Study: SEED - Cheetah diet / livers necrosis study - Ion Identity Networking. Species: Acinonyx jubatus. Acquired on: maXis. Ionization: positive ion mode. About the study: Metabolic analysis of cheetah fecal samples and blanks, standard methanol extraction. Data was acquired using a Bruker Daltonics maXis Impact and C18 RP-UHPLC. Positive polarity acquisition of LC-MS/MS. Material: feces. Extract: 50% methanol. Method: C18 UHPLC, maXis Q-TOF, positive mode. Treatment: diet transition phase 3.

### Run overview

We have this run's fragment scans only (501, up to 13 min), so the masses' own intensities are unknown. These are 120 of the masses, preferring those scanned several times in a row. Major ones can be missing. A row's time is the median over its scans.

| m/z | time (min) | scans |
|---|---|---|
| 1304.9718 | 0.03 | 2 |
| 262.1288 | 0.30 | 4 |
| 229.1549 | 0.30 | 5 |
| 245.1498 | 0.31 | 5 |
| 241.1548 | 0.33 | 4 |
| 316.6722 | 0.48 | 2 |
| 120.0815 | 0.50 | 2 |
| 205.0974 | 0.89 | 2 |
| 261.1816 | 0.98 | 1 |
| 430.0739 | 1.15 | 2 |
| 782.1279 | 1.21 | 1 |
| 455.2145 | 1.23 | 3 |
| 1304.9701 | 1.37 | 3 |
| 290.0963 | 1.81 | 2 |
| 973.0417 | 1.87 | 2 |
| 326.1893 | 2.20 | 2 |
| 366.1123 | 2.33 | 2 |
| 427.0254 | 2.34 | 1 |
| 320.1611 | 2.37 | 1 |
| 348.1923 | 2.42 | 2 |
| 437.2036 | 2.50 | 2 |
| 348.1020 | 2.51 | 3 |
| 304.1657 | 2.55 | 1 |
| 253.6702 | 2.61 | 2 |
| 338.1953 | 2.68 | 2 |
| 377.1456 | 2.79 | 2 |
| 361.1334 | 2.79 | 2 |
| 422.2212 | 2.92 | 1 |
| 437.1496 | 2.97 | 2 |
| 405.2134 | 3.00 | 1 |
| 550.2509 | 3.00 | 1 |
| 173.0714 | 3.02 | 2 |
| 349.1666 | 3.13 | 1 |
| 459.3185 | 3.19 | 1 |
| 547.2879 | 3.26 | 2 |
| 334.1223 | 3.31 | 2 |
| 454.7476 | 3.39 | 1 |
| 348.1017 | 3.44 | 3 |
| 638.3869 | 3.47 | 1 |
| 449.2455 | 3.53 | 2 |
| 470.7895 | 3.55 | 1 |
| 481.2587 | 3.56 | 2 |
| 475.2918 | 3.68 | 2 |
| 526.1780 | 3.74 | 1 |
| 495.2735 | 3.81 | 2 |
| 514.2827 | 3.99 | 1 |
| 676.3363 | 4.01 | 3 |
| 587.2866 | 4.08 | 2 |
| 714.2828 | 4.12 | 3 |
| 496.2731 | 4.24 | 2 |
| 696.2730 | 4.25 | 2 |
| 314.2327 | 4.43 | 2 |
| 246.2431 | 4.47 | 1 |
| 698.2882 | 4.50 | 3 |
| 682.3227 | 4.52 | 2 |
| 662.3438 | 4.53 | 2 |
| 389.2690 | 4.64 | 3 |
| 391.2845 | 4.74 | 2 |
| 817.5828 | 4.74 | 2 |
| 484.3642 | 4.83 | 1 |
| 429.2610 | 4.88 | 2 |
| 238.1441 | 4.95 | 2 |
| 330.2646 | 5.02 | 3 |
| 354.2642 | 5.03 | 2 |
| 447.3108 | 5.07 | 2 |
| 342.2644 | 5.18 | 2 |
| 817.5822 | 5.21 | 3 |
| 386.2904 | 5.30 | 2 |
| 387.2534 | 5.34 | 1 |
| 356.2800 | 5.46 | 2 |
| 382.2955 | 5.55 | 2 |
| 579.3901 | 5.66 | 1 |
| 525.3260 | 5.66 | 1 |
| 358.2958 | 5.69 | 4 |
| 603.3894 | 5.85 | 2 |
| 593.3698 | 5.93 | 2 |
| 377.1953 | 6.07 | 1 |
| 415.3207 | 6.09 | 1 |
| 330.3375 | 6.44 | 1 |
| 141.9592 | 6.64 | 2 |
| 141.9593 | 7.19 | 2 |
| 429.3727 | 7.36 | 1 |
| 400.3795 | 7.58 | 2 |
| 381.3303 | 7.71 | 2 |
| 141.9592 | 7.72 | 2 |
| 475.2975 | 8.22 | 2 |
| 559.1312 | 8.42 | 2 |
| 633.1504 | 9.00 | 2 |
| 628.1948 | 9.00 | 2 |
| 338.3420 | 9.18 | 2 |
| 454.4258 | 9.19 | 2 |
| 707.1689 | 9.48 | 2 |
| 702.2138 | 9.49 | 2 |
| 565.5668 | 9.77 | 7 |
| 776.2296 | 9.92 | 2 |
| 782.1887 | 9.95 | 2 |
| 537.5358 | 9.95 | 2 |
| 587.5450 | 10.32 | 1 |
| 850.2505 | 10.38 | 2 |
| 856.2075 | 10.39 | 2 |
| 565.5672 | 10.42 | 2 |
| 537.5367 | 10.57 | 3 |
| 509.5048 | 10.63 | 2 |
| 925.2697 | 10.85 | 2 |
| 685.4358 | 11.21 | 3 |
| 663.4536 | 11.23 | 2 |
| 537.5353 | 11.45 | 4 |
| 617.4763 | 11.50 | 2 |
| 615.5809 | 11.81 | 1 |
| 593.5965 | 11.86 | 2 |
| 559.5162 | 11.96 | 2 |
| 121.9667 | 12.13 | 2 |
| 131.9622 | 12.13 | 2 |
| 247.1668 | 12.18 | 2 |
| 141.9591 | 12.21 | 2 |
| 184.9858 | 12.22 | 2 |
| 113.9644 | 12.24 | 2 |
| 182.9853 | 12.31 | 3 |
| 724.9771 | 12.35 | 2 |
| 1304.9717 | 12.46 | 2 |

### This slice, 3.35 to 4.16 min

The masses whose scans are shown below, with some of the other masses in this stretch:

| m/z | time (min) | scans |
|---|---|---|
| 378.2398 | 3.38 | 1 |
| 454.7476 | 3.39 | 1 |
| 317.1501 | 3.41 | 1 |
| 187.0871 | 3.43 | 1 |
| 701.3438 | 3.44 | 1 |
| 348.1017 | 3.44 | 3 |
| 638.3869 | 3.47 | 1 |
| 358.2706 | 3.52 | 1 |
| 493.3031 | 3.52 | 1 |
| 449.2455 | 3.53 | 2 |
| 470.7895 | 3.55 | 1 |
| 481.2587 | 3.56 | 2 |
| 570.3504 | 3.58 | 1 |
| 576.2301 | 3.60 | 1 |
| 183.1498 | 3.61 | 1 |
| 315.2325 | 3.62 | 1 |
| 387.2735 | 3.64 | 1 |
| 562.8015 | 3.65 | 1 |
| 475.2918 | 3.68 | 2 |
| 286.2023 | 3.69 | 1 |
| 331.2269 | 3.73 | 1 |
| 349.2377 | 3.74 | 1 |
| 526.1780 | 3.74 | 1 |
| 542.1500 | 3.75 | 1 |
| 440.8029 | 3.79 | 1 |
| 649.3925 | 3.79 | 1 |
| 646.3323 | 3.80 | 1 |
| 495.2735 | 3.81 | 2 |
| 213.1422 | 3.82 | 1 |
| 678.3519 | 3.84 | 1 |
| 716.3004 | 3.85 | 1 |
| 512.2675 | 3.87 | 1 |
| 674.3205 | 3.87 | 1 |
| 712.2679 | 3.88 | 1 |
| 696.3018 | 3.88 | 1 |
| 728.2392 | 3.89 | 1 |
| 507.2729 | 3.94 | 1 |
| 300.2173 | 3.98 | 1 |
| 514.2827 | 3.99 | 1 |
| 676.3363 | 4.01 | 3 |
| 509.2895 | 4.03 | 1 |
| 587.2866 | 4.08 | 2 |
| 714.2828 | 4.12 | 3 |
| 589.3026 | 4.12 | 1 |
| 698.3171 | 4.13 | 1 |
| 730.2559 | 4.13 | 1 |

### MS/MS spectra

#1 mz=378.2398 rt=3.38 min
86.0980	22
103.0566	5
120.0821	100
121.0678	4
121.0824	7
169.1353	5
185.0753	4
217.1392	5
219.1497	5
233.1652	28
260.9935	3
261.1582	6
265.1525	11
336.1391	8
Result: Likely formula C20H31N3O4 ([M+H]+, ion C20H32N3O4+). This scan alone may not settle the call.
Assigned peaks:
- 120.0821 = C8H10N+
- 219.1497 = C13H19N2O+
- 233.1652 = C14H21N2O+
Chance of each structure for C20H31N3O4 [M+H]+:
- Val-Leu-Phe, CC(C)CC(NC(=O)C(N)C(C)C)C(=O)NC(Cc1ccccc1)C(=O)O 15%
- Val-Ile-Phe, CCC(C)C(NC(=O)C(N)C(C)C)C(=O)NC(Cc1ccccc1)C(=O)O 6%
- not listed 79%

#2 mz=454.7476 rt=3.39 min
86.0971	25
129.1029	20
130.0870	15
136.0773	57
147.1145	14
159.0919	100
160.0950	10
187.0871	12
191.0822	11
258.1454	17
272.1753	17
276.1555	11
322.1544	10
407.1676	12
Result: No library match. Formula: undetermined. Small ions: 159.0919 C10H11N2+, 130.0870 C6H12NO2+, 129.1029 C6H13N2O+, 86.0971 C5H12N+. Often a marker: 159.0919 (tryptophan immonium), 86.0971 (leucine or isoleucine immonium); isomers are possible.

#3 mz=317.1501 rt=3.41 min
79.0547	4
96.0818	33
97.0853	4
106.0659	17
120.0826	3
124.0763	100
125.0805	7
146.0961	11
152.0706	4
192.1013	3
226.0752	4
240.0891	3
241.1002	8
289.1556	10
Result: Likely formula C17H20N2O4 ([M+H]+, ion C17H21N2O4+).
Assigned peaks:
- 79.0547 = C6H7+
- 96.0818 = C6H10N+
- 106.0659 = C7H8N+
- 124.0763 = C7H10NO+
- 146.0961 = C10H12N+
- 152.0706 = C8H10NO2+
- 289.1556 = C16H21N2O3+

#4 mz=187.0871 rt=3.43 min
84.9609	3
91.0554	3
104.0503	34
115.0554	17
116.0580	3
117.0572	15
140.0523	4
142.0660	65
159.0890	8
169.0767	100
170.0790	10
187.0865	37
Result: Likely formula C11H10N2O ([M+H]+, ion C11H11N2O+).
Assigned peaks:
- 104.0503 = C7H6N+
- 115.0554 = C9H7+
- 117.0572 = C8H7N+•
- 142.0660 = C10H8N+
- 169.0767 = C11H9N2+
- 187.0865 = precursor

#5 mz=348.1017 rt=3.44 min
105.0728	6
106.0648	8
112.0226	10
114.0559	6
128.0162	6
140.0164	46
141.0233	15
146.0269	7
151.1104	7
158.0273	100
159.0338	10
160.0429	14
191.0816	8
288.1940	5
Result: Likely formula C16H17N3O4S ([M+H]+, ion C16H18N3O4S+). This scan alone may not settle the call.
Assigned peaks:
- 106.0648 = C7H8N+
- 112.0226 = C5H6NS+
- 114.0559 = C5H8NO2+
- 128.0162 = C5H6NOS+
- 140.0164 = C6H6NOS+
- 146.0269 = C5H8NO2S+
- 158.0273 = C6H8NO2S+
- 160.0429 = C6H10NO2S+
- 191.0816 = C10H11N2O2+

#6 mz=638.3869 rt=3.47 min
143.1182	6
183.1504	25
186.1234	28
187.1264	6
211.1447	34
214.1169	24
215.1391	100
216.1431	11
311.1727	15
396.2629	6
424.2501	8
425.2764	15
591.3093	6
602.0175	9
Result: Likely formula C30H51N7O8 ([M+H]+, ion C30H52N7O8+).
Assigned peaks:
- 143.1182 = C7H15N2O+
- 183.1504 = C10H19N2O+
- 211.1447 = C11H19N2O2+
- 215.1391 = C10H19N2O3+
- 311.1727 = C14H23N4O4+
- 396.2629 = C19H34N5O4+
- 425.2764 = C21H37N4O5+

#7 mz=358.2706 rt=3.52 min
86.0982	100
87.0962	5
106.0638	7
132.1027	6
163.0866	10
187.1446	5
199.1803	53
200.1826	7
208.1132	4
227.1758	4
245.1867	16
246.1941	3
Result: Composition C18H36N3O4+; not identified further. Some main peaks are unassigned, so the spectrum may be mixed.

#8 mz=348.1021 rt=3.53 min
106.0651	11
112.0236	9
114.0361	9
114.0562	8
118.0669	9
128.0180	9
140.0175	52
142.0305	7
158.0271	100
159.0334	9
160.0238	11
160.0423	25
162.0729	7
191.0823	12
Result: Likely formula C16H17N3O4S ([M+H]+, ion C16H18N3O4S+). This scan alone may not settle the call.
Assigned peaks:
- 106.0651 = C7H8N+
- 114.0562 = C5H8NO2+
- 140.0175 = C6H6NOS+
- 158.0271 = C6H8NO2S+
- 160.0423 = C6H10NO2S+
- 191.0823 = C10H11N2O2+

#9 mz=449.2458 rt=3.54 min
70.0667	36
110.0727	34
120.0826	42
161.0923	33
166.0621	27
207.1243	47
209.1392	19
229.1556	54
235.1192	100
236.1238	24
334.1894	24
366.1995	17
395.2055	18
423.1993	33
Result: Probably not a sample metabolite as such: magnesium adduct ion, MgC17H37N4O8+.

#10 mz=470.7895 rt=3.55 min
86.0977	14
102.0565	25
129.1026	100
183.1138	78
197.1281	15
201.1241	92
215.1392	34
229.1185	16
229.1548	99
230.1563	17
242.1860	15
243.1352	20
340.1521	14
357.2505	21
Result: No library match. Formula: undetermined. Small ions: 129.1026 C6H13N2O+.

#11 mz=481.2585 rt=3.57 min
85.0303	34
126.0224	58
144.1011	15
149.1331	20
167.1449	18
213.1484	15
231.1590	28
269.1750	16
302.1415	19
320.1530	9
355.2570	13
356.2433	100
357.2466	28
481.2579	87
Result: Likely formula C21H40N2O8S ([M+H]+, ion C21H41N2O8S+). Likely class: Fatty Acyls.
Assigned peaks:
- 126.0224 = C2H8NO3S+
- 149.1331 = C11H17+
- 213.1484 = C12H21O3+
- 231.1590 = C12H23O4+
- 269.1750 = C15H25O4+
- 320.1530 = C14H26NO5S+
- 356.2433 = C19H34NO5+
- 481.2579 = precursor
Chance of each structure for C21H40N2O8S [M+H]+:
- C[N+](C)(C)CC(CC(=O)[O-])OC(=O)CCCCCCCCCCC(=O)NCCS(=O)(=O)O (in silico) 22%
- not listed 78%

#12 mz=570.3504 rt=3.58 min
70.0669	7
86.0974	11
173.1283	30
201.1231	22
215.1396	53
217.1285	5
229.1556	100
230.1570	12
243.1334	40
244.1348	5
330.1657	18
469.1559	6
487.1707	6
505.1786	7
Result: Likely formula C27H47N5O8 ([M+H]+, ion C27H48N5O8+).
Assigned peaks:
- 86.0974 = C5H12N+
- 173.1283 = C8H17N2O2+
- 215.1396 = C10H19N2O3+
- 229.1556 = C11H21N2O3+
- 243.1334 = C9H17N5O3+•

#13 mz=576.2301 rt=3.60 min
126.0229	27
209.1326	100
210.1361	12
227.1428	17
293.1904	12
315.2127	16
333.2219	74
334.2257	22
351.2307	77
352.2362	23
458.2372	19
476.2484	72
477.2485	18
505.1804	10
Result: Ion formula probably C26H42NO9S2+.
Assigned peaks:
- 126.0229 = C2H8NO3S+
- 209.1326 = C16H17+
- 293.1904 = C21H25O+
- 315.2127 = C24H27+
- 333.2219 = C24H29O+
- 476.2484 = C26H38NO5S+
- 477.2485 = C26H37O8+
- 505.1804 = C22H35NO8S2+•

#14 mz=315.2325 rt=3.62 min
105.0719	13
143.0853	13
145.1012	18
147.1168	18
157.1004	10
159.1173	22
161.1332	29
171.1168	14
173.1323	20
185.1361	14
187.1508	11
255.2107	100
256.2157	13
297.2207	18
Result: Composition C21H31O2+; not identified further.

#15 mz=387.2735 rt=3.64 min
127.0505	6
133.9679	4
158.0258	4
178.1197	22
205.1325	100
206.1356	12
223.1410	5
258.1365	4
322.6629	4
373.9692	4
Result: Composition C20H36N4NaO2+; not identified further.
Assigned peaks:
- 127.0505 = C5H7N2O2+
- 205.1325 = C10H18N2NaO+

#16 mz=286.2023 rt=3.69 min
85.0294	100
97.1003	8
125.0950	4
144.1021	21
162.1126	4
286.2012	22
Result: Composition C15H28NO4+; not identified further. Likely class: Fatty Acyls.
Assigned peaks:
- 85.0294 = C4H5O2+
- 144.1021 = C7H14NO2+
- 162.1126 = C7H16NO3+
- 286.2012 = precursor

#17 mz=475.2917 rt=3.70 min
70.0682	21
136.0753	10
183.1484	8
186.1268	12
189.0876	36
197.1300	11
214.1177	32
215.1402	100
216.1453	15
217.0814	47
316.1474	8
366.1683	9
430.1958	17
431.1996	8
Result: Likely formula C25H38N4O5 ([M+H]+, ion C25H39N4O5+). This scan alone may not settle the call.
Assigned peaks:
- 136.0753 = C8H10NO+
- 189.0876 = C7H13N2O4+
- 197.1300 = C10H17N2O2+
- 215.1402 = C10H19N2O3+
Chance of each structure for C25H38N4O5 [M+H]+:
- CCC(C)C(NC(=O)C1CCCN1C(=O)C(Cc1ccccc1)NC(=O)C(N)C(C)C)C(=O)O (in silico) 6%
- CCC(C)C(NC(=O)C1CCCN1C(=O)C(NC(=O)C(N)Cc1ccccc1)C(C)C)C(=O)O (in silico) 6%
- not listed 88%

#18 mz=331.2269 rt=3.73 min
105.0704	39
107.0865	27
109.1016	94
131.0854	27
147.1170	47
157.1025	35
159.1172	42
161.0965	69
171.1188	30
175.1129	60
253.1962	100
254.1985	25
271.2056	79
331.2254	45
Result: Composition C21H31O3+; not identified further.
Assigned peaks:
- 105.0704 = C8H9+
- 107.0865 = C8H11+
- 109.1016 = C8H13+
- 131.0854 = C10H11+
- 147.1170 = C11H15+
- 157.1025 = C12H13+
- 159.1172 = C12H15+
- 161.0965 = C11H13O+
- 175.1129 = C12H15O+
- 253.1962 = C19H25+
- 271.2056 = C19H27O+
- 331.2254 = precursor

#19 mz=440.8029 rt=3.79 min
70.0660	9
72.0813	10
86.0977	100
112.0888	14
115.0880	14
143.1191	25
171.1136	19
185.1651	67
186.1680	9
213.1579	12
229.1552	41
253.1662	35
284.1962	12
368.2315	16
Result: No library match. Formula: undetermined. Small ions: 171.1136 C8H15N2O2+, 72.0813 C4H10N+, 70.0660 C4H8N+.

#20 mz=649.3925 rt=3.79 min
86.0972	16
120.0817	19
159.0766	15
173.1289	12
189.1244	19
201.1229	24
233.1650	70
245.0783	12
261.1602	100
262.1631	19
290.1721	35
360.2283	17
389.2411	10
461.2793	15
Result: Likely formula C32H52N6O8 ([M+H]+, ion C32H53N6O8+).
Assigned peaks:
- 86.0972 = C5H12N+
- 120.0817 = C8H10N+
- 159.0766 = C6H11N2O3+
- 173.1289 = C8H17N2O2+
- 189.1244 = C8H17N2O3+
- 233.1650 = C14H21N2O+
- 261.1602 = C15H21N2O2+
- 290.1721 = C12H24N3O5+
- 389.2411 = C17H33N4O6+

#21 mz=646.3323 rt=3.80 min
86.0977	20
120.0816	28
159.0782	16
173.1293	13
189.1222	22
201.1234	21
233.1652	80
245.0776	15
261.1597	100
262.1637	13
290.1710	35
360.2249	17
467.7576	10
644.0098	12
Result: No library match. Formula: undetermined. Small ions: 173.1293 C8H17N2O2+, 120.0816 C8H10N+. Often a marker: 120.0816 (phenylalanine immonium); isomers are possible.

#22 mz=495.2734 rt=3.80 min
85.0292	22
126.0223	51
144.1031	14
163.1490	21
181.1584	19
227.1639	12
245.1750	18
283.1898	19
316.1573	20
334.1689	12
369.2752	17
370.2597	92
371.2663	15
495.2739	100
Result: Likely formula C22H42N2O8S ([M+H]+, ion C22H43N2O8S+).
Assigned peaks:
- 85.0292 = C4H5O2+
- 126.0223 = C2H8NO3S+
- 144.1031 = C7H14NO2+
- 163.1490 = C12H19+
- 181.1584 = C12H21O+
- 245.1750 = C13H25O4+
- 334.1689 = C15H28NO5S+
- 369.2752 = C20H37N2O4+
- 370.2597 = C20H36NO5+
- 495.2739 = precursor
Chance of each structure for C22H42N2O8S [M+H]+:
- C[N+](C)(C)CC(CC(=O)[O-])OC(=O)CCCCCCCCCCCC(=O)NCCS(=O)(=O)O (in silico) 21%
- not listed 79%

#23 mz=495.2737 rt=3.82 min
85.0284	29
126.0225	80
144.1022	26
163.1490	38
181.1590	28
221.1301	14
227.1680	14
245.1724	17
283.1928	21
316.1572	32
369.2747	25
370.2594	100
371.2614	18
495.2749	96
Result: Likely formula C22H42N2O8S ([M+H]+, ion C22H43N2O8S+).
Assigned peaks:
- 85.0284 = C4H5O2+
- 126.0225 = C2H8NO3S+
- 144.1022 = C7H14NO2+
- 163.1490 = C12H19+
- 181.1590 = C12H21O+
- 221.1301 = C12H17N2O2+
- 227.1680 = C16H21N+•
- 370.2594 = C20H36NO5+
- 495.2749 = precursor
Chance of each structure for C22H42N2O8S [M+H]+:
- C[N+](C)(C)CC(CC(=O)[O-])OC(=O)CCCCCCCCCCCC(=O)NCCS(=O)(=O)O (in silico) 21%
- not listed 79%

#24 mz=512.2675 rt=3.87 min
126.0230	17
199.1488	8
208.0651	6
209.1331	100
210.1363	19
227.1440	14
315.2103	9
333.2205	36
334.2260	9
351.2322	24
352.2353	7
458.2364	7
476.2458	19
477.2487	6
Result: Likely formula C26H41NO7S ([M+H]+, ion C26H42NO7S+).
Assigned peaks:
- 126.0230 = C2H8NO3S+
- 199.1488 = C15H19+
- 208.0651 = C7H14NO4S+
- 209.1331 = C16H17+
- 227.1440 = C16H19O+
- 351.2322 = C24H31O2+
- 458.2364 = C26H36NO4S+
Chance of each structure for C26H41NO7S [M+H]+:
- CC(CCC(=O)NCCS(=O)(=O)O)C1CCC2C3C(O)CC4=CC(=O)CCC4(C)C3CC(O)C12C (in silico) 11%
- not listed 89%

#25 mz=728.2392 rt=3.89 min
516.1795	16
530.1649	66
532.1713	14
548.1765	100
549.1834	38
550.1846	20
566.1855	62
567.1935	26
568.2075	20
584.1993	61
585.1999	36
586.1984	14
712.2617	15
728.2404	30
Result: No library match. Formula: undetermined. Losses from the precursor: C6H12O6 to 548.1765.

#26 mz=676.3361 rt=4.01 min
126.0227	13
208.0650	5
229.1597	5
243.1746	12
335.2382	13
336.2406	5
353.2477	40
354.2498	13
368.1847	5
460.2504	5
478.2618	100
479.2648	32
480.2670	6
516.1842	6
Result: Likely formula C32H53NO12S ([M+H]+, ion C32H54NO12S+).
Assigned peaks:
- 126.0227 = C2H8NO3S+
- 208.0650 = C7H14NO4S+
- 229.1597 = C16H21O+
- 243.1746 = C17H23O+
- 335.2382 = C24H31O+
- 353.2477 = C24H33O2+
- 478.2618 = C29H36NO5+
Chance of each structure for C32H53NO12S [M+H]+:
- CC(CCC(=O)NCCS(=O)(=O)O)C1CCC2C3C(O)CC4CC(=O)CCC4(C)C3CC(OC3OC(CO)C(O)C(O)C3O)C12C (in silico) 7%
- CC(CCC(=O)NCCS(=O)(=O)O)C1CCC2C3C(OC4OC(CO)C(O)C(O)C4O)CC4CC(=O)CCC4(C)C3CC(O)C12C (in silico) 3%
- not listed 90%

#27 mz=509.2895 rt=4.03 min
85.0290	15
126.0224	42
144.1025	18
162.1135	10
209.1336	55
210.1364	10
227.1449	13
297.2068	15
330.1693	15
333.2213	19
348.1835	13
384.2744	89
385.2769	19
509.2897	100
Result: Likely formula C23H44N2O8S ([M+H]+, ion C23H45N2O8S+).
Assigned peaks:
- 85.0290 = C4H5O2+
- 126.0224 = C2H8NO3S+
- 144.1025 = C7H14NO2+
- 162.1135 = C7H16NO3+
- 297.2068 = C17H29O4+
- 330.1693 = C16H26O7+•
- 333.2213 = C16H33N2O3S+
- 384.2744 = C21H38NO5+
- 509.2897 = precursor
Chance of each structure for C23H44N2O8S [M+H]+:
- C[N+](C)(C)CC(CC(=O)[O-])OC(=O)CCCCCCCCCCCCC(=O)NCCS(=O)(=O)O (in silico) 23%
- not listed 77%

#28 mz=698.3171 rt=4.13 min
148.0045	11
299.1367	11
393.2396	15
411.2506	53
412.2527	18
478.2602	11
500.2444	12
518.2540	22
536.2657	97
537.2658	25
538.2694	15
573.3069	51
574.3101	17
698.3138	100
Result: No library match. Formula: undetermined. Losses from the precursor: C6H10O5 to 536.2657, C6H12O6 to 518.2540.

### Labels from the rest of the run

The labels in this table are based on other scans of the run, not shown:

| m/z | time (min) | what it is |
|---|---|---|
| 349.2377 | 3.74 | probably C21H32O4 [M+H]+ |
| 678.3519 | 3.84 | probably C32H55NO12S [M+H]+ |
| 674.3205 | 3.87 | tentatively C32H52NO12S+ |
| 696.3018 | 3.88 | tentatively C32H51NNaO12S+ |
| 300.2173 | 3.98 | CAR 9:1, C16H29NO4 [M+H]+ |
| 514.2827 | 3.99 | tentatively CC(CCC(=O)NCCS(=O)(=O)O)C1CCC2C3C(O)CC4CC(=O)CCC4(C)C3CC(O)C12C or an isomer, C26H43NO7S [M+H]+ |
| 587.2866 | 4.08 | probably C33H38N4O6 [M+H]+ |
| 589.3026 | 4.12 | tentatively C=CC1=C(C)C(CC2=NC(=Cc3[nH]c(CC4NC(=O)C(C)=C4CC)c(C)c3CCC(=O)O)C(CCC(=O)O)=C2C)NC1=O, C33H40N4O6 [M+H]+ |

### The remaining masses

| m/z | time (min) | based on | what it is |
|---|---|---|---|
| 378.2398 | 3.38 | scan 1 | probably C20H31N3O4 [M+H]+ |
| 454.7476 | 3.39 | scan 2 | unassigned |
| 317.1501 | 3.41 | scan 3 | probably C17H20N2O4 [M+H]+ |
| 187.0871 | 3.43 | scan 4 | probably C11H10N2O [M+H]+ |
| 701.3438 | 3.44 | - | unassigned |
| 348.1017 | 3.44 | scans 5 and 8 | probably C16H17N3O4S [M+H]+ |
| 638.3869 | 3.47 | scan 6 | probably C30H51N7O8 [M+H]+ |
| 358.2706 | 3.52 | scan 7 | probably C18H36N3O4+ (the spectrum may be mixed) |
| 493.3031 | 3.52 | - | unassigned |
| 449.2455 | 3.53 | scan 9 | probably a magnesium adduct ion |
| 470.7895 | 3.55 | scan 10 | unassigned |
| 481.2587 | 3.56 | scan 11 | probably C21H40N2O8S [M+H]+ |
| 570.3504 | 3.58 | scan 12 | probably C27H47N5O8 [M+H]+ |
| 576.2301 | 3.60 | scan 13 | tentatively C26H42NO9S2+ |
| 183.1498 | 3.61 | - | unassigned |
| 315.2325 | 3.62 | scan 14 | probably C21H31O2+ |
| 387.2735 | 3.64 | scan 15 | C20H36N4NaO2+ |
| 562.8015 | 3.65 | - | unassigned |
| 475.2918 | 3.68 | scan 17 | probably C25H38N4O5 [M+H]+ |
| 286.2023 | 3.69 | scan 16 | C15H28NO4+ |
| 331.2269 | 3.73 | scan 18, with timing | probably [M+H-H2O]+ of the molecule that gives 349.2377 (C21H32O4) |
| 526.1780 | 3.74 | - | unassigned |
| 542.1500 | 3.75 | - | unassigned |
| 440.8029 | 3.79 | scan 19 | unassigned |
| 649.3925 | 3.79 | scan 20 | probably C32H52N6O8 [M+H]+ |
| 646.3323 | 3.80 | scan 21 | unassigned |
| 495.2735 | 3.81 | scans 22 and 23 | probably C22H42N2O8S [M+H]+ |
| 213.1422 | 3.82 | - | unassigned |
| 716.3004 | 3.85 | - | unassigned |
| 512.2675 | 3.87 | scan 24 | probably C26H41NO7S [M+H]+ |
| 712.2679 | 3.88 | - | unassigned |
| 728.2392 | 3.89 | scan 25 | unassigned |
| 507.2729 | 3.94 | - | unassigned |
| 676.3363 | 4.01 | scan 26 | probably C32H53NO12S [M+H]+ |
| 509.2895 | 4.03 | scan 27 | probably C23H44N2O8S [M+H]+ |
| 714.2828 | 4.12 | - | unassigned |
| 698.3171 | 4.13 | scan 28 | unassigned |
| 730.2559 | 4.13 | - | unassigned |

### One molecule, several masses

- At 3.74 min, 2 masses probably come from one molecule, C21H32O4: 349.2377 [M+H]+ and 331.2269 [M+H-H2O]+.